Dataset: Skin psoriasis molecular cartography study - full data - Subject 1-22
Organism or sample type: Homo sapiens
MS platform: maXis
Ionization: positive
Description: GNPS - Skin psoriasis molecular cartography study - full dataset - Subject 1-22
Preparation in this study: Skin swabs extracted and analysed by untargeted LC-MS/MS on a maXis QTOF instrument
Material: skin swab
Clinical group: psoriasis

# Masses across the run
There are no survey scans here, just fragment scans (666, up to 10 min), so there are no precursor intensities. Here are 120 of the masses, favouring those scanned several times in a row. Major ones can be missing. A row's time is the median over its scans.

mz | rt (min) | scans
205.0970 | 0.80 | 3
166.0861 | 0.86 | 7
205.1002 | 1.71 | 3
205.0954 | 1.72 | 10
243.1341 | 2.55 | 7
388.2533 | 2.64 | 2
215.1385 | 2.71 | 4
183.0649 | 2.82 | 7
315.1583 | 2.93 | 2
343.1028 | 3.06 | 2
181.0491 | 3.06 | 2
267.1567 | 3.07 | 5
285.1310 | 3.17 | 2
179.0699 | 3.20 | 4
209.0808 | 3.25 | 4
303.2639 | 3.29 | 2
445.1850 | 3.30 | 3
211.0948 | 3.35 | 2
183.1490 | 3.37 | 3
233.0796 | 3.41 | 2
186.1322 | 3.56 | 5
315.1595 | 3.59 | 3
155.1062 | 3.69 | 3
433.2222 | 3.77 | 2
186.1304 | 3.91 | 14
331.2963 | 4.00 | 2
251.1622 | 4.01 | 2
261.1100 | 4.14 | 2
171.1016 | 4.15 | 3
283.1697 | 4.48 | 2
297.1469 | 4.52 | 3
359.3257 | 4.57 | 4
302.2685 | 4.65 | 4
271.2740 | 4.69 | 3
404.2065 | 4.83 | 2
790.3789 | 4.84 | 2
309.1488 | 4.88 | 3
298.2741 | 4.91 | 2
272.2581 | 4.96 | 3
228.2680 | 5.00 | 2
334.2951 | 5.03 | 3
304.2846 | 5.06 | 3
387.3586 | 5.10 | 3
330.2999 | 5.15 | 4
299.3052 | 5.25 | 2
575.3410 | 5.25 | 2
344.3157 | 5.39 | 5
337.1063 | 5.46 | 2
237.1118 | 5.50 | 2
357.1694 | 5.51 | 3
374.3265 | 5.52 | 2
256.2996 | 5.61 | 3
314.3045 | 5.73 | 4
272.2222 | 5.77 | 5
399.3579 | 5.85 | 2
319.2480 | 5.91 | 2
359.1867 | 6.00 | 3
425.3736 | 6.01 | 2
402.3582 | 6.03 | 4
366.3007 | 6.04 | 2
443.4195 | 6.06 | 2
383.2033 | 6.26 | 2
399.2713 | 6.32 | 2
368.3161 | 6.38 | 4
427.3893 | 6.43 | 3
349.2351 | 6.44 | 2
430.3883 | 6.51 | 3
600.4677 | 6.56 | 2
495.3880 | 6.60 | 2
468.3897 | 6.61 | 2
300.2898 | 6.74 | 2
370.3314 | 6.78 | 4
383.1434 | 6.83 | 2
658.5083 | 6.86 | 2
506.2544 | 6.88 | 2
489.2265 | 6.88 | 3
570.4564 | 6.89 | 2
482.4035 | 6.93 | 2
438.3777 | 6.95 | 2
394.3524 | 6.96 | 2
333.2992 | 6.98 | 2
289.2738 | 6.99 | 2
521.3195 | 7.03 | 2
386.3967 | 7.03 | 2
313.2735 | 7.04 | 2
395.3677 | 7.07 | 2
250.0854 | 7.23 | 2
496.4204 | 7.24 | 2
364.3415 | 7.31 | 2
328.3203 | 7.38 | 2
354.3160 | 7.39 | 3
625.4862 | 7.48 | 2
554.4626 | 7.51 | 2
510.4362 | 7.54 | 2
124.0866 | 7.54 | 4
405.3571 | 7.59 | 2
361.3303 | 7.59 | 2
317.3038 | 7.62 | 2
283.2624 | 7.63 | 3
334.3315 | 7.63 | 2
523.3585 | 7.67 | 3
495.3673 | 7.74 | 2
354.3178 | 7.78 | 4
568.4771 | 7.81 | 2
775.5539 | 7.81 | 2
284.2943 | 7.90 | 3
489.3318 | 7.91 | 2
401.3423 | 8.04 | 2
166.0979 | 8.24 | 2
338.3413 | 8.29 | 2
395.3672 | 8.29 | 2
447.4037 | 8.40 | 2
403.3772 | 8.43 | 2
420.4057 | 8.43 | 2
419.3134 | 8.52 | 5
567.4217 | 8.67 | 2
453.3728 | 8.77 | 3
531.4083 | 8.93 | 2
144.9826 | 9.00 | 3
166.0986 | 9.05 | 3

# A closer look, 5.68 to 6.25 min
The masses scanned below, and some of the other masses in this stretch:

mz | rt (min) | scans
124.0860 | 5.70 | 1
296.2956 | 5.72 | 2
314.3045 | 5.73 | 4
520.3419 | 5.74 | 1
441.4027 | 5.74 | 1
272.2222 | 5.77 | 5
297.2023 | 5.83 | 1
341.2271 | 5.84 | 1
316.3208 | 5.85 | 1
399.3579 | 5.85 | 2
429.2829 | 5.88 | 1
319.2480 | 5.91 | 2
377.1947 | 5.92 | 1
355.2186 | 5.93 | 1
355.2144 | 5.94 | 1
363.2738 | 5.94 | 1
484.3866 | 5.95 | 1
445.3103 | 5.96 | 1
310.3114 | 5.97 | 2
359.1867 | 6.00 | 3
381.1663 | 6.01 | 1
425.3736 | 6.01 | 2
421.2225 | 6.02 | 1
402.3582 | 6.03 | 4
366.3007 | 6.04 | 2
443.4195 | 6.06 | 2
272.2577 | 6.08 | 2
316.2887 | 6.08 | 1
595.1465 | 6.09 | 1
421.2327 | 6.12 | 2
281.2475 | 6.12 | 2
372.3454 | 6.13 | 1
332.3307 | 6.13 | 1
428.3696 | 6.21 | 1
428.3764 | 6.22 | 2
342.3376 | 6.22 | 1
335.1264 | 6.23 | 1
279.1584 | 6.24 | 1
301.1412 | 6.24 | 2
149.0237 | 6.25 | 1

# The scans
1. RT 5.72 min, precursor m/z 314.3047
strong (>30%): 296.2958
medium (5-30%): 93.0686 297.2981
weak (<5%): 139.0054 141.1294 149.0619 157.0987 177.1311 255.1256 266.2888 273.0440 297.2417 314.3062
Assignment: Precursor loses H2O to 296.2958. Ion formula C19H40NO2+; adduct and structure open. A better scan would help confirm this. Confidence 0.94.

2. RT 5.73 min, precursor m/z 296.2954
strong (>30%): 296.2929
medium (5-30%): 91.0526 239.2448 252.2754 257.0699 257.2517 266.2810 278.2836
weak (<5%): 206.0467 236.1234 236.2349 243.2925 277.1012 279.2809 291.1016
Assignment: Precursor loses H2O to 278.2836. Ion formula probably C19H38NO+.

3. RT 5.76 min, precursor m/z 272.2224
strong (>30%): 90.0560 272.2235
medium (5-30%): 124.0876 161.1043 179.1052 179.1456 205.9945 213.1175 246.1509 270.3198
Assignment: [M+H]+ of C15H29NO3; a weak lead is N-Dodecanoyl-N-methylglycine, CCCCCCCCCCCC(=O)N(C)CC(=O)O or something close to it. Confidence 0.52.

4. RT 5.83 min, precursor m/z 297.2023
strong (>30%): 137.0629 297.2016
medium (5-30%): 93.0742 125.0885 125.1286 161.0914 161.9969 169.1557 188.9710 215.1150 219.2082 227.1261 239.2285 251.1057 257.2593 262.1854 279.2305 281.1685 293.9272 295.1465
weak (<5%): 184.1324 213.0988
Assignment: Ion formula C15H30NaO4+; adduct and structure open. This ion alone may not settle the call.

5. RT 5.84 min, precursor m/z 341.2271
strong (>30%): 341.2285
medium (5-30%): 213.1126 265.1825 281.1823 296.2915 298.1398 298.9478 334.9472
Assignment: Ion formula probably C17H34NaO5+. This ion alone may not settle the call.

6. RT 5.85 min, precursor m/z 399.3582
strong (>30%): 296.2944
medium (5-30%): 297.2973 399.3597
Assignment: Likely pendecamaine, CCCCCCCCCCCCCCCC(=O)NCCC[N+](C)(C)CC(=O)[O-] or a close isomer (C23H46N2O3, [M+H]+). Confidence 0.80.

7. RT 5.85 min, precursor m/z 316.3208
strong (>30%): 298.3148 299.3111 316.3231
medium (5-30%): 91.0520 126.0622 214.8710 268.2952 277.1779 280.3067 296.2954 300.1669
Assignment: Ion formula probably C19H42NO2+. Some main peaks are unassigned, so the spectrum may be mixed.

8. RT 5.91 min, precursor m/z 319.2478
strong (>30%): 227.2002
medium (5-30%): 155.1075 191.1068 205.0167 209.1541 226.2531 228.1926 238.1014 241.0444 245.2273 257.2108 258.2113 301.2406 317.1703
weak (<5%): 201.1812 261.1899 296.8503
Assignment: Fragments: 257.2108 C15H29O3+, 227.2002 C14H27O2+, 155.1075 C9H15O2+. Ion formula probably C17H35O5+. Confidence 0.73.
Candidates for C17H34O5 [M+H]+, with the chance of each:
- 0.17 [2-hydroxy-3-(2-hydroxyethoxy)propyl] dodecanoate, CCCCCCCCCCCC(=O)OCC(O)COCCO
- 0.12 CCCCCC(O)C1CC(OCC(O)CO)C(C(C)(C)C)O1
- 0.09 CCCCCC1OC(C(O)C(C)(C)C)CC1OCC(O)CO
- 0.62 not listed

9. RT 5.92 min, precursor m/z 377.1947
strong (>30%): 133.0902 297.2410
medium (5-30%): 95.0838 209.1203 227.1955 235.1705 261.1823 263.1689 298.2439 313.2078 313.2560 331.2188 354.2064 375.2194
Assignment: Likely formula C16H34O6S ([M+Na]+, ion C16H34NaO6S+). A better scan would help confirm this. Confidence 0.91.
Candidates for C16H34O6S [M+Na]+, with the chance of each:
- 0.42 2-(2-dodecoxyethoxy)ethyl hydrogen sulfate, CCCCCCCCCCCCOCCOCCOS(=O)(=O)O
- 0.58 not listed

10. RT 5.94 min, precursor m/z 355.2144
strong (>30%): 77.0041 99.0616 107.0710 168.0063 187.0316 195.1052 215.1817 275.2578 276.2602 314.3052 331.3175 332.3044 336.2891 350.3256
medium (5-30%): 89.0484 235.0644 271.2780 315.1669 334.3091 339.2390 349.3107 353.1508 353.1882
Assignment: Comes out with scan 9, and together they fit one molecule, C16H34O6S, as [M+Na]+ there and [M+H]+ here. The ion is then C16H35O6S+.

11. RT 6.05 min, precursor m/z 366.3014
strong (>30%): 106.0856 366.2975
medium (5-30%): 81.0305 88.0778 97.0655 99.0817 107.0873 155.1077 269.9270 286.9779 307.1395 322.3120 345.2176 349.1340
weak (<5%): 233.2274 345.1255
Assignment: Precursor loses CO2 to 322.3120. Assigned ions: 322.3120 C21H40NO+, 106.0856 C4H12NO2+, 97.0655 C6H9O+. Tentatively the lipid FA 18:3 amide of diethanolamine (C22H39NO3, [M+H]+). Confidence 0.53.

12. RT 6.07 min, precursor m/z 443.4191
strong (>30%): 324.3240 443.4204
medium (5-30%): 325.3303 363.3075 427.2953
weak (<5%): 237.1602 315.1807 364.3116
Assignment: Ion formula probably C26H55N2O3+. A better scan would help confirm this. Confidence 0.78.

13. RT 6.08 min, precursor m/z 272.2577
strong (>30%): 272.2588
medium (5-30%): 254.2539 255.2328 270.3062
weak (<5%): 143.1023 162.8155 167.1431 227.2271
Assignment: Ion formula C16H34NO2+; adduct and structure open.

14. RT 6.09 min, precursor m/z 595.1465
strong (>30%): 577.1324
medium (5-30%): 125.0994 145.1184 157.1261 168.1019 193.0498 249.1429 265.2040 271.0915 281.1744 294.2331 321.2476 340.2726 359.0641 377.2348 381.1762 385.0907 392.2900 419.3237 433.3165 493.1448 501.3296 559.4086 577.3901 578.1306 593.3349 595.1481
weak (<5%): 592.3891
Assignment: Ion formula probably C30H27O13+. A better scan would help confirm this. Confidence 0.77.

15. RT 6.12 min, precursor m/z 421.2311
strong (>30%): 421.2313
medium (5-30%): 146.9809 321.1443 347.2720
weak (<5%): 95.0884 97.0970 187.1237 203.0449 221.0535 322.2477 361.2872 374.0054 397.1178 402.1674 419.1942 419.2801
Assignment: Assigned product ions: 321.1443 C12H27NaO6P+, 146.9809 C2H5NaO4P+. Tentatively Tri(butoxyethyl)phosphate, CCCCOCCOP(=O)(OCCOCCCC)OCCOCCCC (C18H39O7P, [M+Na]+). Confidence 0.56.
Candidates for C18H39O7P [M+Na]+, with the chance of each:
- 0.62 Tri(butoxyethyl)phosphate, CCCCOCCOP(=O)(OCCOCCCC)OCCOCCCC
- 0.38 not listed

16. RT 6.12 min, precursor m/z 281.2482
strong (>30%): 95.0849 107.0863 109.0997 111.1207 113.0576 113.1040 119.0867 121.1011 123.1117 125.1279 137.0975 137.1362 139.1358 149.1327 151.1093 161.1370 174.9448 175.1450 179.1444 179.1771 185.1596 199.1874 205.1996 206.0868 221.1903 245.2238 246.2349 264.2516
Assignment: Small ions: 149.1327 C11H17+, 121.1011 C9H13+, 107.0863 C8H11+.

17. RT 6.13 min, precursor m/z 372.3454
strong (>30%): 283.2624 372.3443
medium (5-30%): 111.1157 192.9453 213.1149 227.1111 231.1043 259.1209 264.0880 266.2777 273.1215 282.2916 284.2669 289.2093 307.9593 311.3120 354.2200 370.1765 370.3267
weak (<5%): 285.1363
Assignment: Ion formula C22H46NO3+; adduct and structure open. A better scan would help confirm this.

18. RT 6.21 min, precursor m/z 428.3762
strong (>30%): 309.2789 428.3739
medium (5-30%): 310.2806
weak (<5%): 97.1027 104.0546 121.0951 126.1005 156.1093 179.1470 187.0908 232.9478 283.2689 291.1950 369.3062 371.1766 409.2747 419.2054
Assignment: Ion formula C25H50NO4+; adduct and structure open. A better scan would help confirm this. Confidence 0.95.

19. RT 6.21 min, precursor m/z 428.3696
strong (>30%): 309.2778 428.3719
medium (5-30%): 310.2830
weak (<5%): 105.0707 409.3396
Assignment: Ion formula C25H50NO4+; adduct and structure open. A better scan would help confirm this. Confidence 0.93.

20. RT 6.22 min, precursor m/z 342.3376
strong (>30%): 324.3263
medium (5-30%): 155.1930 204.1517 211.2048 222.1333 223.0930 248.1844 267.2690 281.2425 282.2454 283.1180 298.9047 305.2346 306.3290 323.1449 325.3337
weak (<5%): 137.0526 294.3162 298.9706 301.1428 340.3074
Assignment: Precursor loses H2O to 324.3263. Ion formula probably C21H44NO2+. Confidence 0.81.
Candidates for C21H43NO2 [M+H]+, with the chance of each:
- 0.09 12-hydroxy-N-propyloctadecanamide, CCCCCCC(O)CCCCCCCCCCC(=O)NCCC
- 0.04 12-hydroxy-N-propan-2-yloctadecanamide, CCCCCCC(O)CCCCCCCCCCC(=O)NC(C)C
- 0.87 not listed

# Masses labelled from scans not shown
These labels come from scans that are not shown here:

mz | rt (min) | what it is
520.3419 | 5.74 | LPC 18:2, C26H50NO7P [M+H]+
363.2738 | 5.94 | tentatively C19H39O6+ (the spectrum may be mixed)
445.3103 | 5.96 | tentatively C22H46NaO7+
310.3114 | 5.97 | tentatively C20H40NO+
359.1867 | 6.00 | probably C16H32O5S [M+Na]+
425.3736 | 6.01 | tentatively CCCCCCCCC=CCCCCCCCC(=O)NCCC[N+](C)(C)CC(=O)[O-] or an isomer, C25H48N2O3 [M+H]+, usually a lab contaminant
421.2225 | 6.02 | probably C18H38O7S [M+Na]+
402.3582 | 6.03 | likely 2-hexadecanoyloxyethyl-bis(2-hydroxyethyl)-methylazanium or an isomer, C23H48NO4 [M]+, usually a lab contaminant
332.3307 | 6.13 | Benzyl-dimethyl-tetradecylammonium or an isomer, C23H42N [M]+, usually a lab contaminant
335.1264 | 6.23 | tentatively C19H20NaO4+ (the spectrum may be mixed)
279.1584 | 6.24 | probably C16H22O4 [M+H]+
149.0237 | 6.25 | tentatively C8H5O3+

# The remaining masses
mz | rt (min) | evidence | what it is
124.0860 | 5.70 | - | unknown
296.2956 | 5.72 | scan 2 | tentatively C19H38NO+
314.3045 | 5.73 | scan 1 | probably C19H40NO2+
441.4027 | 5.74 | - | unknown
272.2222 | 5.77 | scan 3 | tentatively N-Dodecanoyl-N-methylglycine or an isomer, C15H29NO3 [M+H]+, usually a lab contaminant
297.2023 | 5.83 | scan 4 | probably C15H30NaO4+
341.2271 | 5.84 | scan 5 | tentatively C17H34NaO5+
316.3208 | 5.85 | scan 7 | tentatively C19H42NO2+ (the spectrum may be mixed)
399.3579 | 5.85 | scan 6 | likely pendecamaine or an isomer, C23H46N2O3 [M+H]+, usually a lab contaminant
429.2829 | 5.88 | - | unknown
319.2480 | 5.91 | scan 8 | tentatively C17H35O5+
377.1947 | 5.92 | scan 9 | probably C16H34O6S [M+Na]+
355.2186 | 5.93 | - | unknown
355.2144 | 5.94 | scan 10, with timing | probably [M+H]+ of the molecule that gives 377.1947 (C16H34O6S)
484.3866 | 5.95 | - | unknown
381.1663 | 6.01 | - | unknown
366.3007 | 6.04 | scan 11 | tentatively FA 18:3 amide of diethanolamine, C22H39NO3 [M+H]+
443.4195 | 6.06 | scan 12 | tentatively C26H55N2O3+
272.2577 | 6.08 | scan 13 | probably C16H34NO2+
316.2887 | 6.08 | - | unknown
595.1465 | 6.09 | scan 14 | tentatively C30H27O13+
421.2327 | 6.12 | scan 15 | tentatively Tri(butoxyethyl)phosphate, C18H39O7P [M+Na]+, usually a lab contaminant
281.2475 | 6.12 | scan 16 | unknown
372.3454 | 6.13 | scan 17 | probably C22H46NO3+
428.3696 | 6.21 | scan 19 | probably C25H50NO4+
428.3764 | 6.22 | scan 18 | probably C25H50NO4+
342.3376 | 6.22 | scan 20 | tentatively C21H44NO2+
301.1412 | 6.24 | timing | probably [M+Na]+ of the molecule that gives 279.1584 (C16H22O4)

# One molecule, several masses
- At 5.92 min, 2 masses probably come from one molecule, C16H34O6S: 377.1947 [M+Na]+ and 355.2144 [M+H]+.
- At 6.24 min, 2 masses probably come from one molecule, C16H22O4: 279.1584 [M+H]+ and 301.1412 [M+Na]+.